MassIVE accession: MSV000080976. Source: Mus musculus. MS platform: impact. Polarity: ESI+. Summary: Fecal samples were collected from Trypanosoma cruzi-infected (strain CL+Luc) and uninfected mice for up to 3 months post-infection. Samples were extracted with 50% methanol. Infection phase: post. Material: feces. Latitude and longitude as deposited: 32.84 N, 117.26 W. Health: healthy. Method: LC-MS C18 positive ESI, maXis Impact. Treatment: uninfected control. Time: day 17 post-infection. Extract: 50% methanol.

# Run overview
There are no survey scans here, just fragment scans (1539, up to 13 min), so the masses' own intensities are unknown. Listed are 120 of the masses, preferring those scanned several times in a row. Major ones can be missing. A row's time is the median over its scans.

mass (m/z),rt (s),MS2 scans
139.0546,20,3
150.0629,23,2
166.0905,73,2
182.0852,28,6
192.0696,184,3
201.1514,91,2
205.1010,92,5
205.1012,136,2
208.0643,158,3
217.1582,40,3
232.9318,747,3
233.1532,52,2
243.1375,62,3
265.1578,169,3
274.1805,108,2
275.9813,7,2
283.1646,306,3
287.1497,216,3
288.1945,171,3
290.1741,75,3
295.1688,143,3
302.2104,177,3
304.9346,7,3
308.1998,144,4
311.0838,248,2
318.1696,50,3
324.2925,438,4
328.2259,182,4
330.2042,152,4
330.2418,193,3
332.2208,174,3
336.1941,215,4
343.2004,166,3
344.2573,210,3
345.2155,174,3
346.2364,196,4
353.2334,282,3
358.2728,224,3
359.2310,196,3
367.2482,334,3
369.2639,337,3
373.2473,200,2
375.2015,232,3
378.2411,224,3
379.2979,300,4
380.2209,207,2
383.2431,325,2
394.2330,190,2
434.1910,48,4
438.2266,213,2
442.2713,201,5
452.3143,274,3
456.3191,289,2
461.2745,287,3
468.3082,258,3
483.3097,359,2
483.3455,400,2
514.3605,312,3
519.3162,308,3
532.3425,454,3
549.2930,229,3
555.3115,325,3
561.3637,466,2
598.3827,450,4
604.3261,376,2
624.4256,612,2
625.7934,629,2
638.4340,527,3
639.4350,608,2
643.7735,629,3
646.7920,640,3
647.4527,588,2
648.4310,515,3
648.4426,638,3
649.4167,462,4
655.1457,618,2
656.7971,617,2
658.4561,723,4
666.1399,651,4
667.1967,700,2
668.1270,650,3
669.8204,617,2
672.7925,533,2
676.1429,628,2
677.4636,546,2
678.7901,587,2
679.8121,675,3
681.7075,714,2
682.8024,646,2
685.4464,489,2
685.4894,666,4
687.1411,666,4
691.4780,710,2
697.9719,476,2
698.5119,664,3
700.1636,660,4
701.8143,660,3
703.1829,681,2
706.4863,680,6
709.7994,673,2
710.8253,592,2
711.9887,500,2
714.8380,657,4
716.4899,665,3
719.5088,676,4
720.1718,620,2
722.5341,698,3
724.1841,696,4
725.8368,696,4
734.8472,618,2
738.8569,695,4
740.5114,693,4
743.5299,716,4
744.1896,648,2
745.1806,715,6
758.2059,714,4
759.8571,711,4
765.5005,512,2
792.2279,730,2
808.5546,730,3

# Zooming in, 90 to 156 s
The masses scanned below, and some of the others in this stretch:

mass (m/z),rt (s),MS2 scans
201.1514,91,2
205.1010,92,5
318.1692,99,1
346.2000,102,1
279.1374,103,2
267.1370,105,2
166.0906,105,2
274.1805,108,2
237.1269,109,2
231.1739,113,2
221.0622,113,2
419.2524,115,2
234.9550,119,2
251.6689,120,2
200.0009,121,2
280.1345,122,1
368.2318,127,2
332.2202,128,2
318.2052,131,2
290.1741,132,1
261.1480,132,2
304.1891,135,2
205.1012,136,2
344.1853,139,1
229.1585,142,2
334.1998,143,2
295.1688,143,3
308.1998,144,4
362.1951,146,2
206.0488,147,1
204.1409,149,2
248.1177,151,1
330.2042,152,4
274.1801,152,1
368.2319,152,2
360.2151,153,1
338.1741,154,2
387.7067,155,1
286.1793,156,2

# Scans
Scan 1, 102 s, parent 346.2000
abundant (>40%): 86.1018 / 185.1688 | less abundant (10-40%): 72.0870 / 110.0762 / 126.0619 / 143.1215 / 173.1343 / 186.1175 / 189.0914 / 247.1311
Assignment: Precursor loses C8H13NO5 to 143.1215.

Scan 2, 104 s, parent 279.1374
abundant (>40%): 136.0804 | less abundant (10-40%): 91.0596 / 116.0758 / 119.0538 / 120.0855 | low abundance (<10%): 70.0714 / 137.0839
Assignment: Ion formula probably C14H19N2O4+. A better scan would help confirm this. Much of the strong signal is not assigned to this ion.

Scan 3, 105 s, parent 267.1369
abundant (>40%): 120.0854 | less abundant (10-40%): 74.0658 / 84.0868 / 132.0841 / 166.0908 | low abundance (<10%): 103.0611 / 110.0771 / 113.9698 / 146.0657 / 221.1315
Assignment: Ion formula probably C13H19N2O4+. A better scan would help confirm this. Much of the strong signal is not assigned to this ion.

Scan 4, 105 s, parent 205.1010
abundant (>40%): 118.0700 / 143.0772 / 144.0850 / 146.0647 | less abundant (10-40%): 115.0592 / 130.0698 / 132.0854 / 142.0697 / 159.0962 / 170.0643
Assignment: Likely formula C11H12N2O2 ([M+H]+, ion C11H13N2O2+). Much of the strong signal is not assigned to this ion.

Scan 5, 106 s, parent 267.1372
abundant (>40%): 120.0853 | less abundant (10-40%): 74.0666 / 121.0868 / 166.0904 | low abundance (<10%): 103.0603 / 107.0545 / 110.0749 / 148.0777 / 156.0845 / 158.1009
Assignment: Ion formula probably C13H19N2O4+. A better scan would help confirm this. Much of the strong signal is not assigned to this ion.

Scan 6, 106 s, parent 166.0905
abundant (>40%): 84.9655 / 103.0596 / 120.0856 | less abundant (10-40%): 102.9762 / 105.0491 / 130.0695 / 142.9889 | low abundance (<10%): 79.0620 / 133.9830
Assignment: Precursor loses 2 H2O to 130.0695, CH2O2 to 120.0856.

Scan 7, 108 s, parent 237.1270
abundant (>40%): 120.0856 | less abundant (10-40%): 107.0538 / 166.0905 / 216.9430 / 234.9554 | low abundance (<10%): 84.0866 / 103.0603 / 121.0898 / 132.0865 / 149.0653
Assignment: Ranked ion formulas (unconfirmed): C9H21N2O3S+, score 0.10.

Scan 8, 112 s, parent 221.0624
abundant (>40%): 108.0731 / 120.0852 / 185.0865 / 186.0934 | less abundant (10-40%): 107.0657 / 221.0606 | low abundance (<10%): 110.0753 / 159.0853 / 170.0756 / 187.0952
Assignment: Ion formula probably C9H15Cl2N2+. A better scan would help confirm this.
Peak formulas, by exact mass: 170.0756 C9H13ClN+ (H2ClN lost) | 185.0865 C9H14ClN2+ (HCl lost) | 221.0606 precursor

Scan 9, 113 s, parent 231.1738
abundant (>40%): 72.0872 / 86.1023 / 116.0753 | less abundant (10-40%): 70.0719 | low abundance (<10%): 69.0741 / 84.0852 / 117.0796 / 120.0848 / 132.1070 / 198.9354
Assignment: Ion formula probably C11H23N2O3+. A better scan would help confirm this. Much of the strong signal is not assigned to this ion.

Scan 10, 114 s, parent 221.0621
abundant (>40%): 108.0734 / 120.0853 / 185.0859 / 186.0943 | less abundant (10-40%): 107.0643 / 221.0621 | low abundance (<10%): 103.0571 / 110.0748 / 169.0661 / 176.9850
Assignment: Ion formula probably C9H15Cl2N2+. A better scan would help confirm this.
Peak formulas, by exact mass: 107.0643 C5H12Cl+ (C4H3ClN2 lost) | 185.0859 C9H14ClN2+ (HCl lost) | 221.0621 precursor

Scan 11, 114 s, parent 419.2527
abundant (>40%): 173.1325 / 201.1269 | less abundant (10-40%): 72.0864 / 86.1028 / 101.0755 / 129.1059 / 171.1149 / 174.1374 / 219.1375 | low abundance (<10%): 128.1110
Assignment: Likely formula C18H34N4O7 ([M+H]+, ion C18H35N4O7+). A better scan would help confirm this.
Peak formulas, by exact mass: 171.1149 C8H15N2O2+ | 173.1325 C13H17+

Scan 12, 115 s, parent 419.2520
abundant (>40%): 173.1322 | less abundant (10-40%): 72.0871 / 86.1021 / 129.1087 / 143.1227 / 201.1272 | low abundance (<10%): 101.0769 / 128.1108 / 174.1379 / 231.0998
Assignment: Likely formula C18H34N4O7 ([M+H]+, ion C18H35N4O7+). A better scan would help confirm this.
Peak formulas, by exact mass: 173.1322 C13H17+ | 231.0998 C9H15N2O5+ (C9H20N2O2 lost)

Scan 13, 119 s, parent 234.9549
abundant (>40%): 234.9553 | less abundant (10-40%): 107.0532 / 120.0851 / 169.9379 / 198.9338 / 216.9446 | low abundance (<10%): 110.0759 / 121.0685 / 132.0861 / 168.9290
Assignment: Likely inorganic or metal-containing ion. A better scan would help confirm this.

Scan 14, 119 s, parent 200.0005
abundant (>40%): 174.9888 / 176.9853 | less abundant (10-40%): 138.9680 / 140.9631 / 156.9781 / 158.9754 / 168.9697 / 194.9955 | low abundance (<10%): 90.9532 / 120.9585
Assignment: Likely inorganic or metal-containing ion.

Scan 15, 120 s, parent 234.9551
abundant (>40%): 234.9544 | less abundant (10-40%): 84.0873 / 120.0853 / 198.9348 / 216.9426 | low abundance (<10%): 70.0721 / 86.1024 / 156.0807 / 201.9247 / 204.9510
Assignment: Likely inorganic or metal-containing ion.

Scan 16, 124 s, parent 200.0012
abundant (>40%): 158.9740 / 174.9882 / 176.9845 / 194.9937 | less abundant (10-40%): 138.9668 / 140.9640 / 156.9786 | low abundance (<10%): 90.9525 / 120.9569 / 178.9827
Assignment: Likely inorganic or metal-containing ion.

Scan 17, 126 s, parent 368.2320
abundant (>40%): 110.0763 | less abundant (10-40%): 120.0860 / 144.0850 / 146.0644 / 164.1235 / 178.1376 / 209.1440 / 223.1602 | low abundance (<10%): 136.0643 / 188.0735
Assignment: Likely formula C17H29N5O4 ([M+H]+, ion C17H30N5O4+). Much of the strong signal is not assigned to this ion.

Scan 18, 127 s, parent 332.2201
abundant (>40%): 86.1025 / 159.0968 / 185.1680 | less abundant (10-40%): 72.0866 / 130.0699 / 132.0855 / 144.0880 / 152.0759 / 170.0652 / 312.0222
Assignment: The ion is C15H30N3O5+. A better scan would help confirm this. Much of the strong signal is not assigned to this ion.

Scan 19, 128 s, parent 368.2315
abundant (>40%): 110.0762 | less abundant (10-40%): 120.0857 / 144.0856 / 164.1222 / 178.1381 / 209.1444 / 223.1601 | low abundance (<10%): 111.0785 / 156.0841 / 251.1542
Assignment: Likely formula C17H29N5O4 ([M+H]+, ion C17H30N5O4+). Much of the strong signal is not assigned to this ion.

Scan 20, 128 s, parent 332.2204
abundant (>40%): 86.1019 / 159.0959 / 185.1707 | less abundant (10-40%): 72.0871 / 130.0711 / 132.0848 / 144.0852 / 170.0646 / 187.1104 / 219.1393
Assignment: The ion is C15H30N3O5+. A better scan would help confirm this. Much of the strong signal is not assigned to this ion.

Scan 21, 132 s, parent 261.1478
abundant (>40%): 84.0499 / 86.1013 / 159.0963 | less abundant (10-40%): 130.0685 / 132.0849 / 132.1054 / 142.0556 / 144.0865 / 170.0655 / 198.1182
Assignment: Ion formula probably C11H21N2O5+. The call may need more than this one scan. Much of the strong signal is not assigned to this ion.

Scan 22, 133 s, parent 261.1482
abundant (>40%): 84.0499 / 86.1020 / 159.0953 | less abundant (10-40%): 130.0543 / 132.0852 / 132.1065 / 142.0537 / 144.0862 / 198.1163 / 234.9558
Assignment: Ion formula probably C11H21N2O5+. The call may need more than this one scan. Much of the strong signal is not assigned to this ion.

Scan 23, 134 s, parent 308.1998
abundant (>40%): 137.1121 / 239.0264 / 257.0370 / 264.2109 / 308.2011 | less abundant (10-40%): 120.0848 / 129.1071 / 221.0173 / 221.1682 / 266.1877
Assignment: Ion formula probably C16H26N3O3+. A better scan would help confirm this. Much of the strong signal is not assigned to this ion.

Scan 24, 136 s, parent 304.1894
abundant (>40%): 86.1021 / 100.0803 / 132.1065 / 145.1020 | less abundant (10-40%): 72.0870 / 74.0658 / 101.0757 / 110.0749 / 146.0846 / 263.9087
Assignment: Unassigned.

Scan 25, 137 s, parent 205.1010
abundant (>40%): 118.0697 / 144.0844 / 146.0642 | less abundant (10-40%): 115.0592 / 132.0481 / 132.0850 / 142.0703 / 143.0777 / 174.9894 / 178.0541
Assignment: Likely formula C11H12N2O2 ([M+H]+, ion C11H13N2O2+). Much of the strong signal is not assigned to this ion.

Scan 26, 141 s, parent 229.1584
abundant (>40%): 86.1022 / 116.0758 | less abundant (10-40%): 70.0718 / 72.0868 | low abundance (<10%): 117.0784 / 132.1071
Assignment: Ion formula probably C16H21O+. May be an in-source fragment. Much of the strong signal is not assigned to this ion.

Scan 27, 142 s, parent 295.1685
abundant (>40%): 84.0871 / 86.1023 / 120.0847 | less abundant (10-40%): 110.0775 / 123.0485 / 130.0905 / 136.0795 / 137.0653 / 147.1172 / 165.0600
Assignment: The ion is C15H23N2O4+. A better scan would help confirm this. Much of the strong signal is not assigned to this ion.

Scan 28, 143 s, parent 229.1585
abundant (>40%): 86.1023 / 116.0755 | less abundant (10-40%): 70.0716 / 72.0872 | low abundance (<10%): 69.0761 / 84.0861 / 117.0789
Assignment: Ion formula probably C16H21O+. May be an in-source fragment. Much of the strong signal is not assigned to this ion.

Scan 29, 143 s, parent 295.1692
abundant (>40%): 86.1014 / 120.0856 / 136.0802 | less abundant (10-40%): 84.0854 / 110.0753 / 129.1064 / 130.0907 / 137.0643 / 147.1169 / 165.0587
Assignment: The ion is C15H23N2O4+. A better scan would help confirm this. Much of the strong signal is not assigned to this ion.

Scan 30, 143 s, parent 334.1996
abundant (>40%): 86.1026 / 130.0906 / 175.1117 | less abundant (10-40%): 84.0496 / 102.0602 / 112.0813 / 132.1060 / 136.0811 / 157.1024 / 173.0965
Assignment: Unassigned.

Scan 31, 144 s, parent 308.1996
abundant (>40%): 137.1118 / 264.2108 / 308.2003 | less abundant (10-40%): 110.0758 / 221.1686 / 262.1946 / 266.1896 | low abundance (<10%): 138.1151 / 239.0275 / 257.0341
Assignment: Ion formula probably C16H26N3O3+. A better scan would help confirm this.

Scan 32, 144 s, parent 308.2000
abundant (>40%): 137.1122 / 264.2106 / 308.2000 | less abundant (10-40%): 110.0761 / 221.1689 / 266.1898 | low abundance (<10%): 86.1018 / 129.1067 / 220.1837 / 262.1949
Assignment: Ion formula probably C16H26N3O3+. A better scan would help confirm this.

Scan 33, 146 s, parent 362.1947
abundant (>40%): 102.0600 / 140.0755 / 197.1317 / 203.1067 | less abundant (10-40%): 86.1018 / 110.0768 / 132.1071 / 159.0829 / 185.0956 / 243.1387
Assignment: Likely formula C15H27N3O7 ([M+H]+, ion C15H28N3O7+).

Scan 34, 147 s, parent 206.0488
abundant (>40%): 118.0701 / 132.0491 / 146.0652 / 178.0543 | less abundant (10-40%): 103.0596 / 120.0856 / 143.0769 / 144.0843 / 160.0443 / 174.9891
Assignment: Precursor loses CO to 178.0543, CH2O2 to 160.0443, C2H2O3 to 132.0491. Ranked ion formulas (unconfirmed): C7H12NO4S+, score 0.88. If right, neutral C7H11NO4S, [M+H]+. If C7H12NO4S+: assigned ions: 178.0543 C6H12NO3S+, 160.0443 C6H10NO2S+, 132.0491 C5H10NOS+, 118.0701 C5H12NS+, 103.0596 C5H11S+.

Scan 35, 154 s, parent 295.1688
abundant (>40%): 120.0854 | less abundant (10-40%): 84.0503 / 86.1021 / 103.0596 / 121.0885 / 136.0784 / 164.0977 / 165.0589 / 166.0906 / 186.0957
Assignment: The ion is C15H23N2O4+. A better scan would help confirm this. Much of the strong signal is not assigned to this ion.

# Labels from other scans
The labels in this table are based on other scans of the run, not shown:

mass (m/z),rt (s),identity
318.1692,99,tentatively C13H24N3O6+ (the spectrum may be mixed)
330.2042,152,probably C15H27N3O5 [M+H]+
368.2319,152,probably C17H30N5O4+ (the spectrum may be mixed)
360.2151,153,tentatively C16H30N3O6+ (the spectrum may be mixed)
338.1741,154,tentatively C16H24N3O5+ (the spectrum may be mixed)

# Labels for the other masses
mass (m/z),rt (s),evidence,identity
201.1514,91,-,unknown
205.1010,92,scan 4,probably C11H12N2O2 [M+H]+ (the spectrum may be mixed)
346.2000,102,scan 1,unknown
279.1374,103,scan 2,tentatively C14H19N2O4+ (the spectrum may be mixed)
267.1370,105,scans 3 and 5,tentatively C13H19N2O4+ (the spectrum may be mixed)
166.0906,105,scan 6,unknown
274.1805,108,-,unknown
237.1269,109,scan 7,unknown
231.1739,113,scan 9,tentatively C11H23N2O3+ (the spectrum may be mixed)
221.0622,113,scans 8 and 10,tentatively C9H15Cl2N2+
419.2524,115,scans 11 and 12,probably C18H34N4O7 [M+H]+
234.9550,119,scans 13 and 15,probably an inorganic or metal-containing ion
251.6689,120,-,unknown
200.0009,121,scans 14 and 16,probably an inorganic or metal-containing ion
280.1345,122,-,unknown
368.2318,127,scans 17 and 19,probably C17H29N5O4 [M+H]+ (the spectrum may be mixed)
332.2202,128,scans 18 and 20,probably C15H30N3O5+ (the spectrum may be mixed)
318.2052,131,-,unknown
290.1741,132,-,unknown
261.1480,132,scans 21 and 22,tentatively C11H21N2O5+ (the spectrum may be mixed)
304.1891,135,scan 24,unknown
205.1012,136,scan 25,probably C11H12N2O2 [M+H]+ (the spectrum may be mixed)
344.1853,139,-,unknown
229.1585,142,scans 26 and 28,tentatively C16H21O+ (the spectrum may be mixed)
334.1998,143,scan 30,unknown
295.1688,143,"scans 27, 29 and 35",probably C15H23N2O4+ (the spectrum may be mixed)
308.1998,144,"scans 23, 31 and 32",tentatively C16H26N3O3+ (the spectrum may be mixed)
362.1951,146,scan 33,probably C15H27N3O7 [M+H]+
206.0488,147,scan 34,unknown
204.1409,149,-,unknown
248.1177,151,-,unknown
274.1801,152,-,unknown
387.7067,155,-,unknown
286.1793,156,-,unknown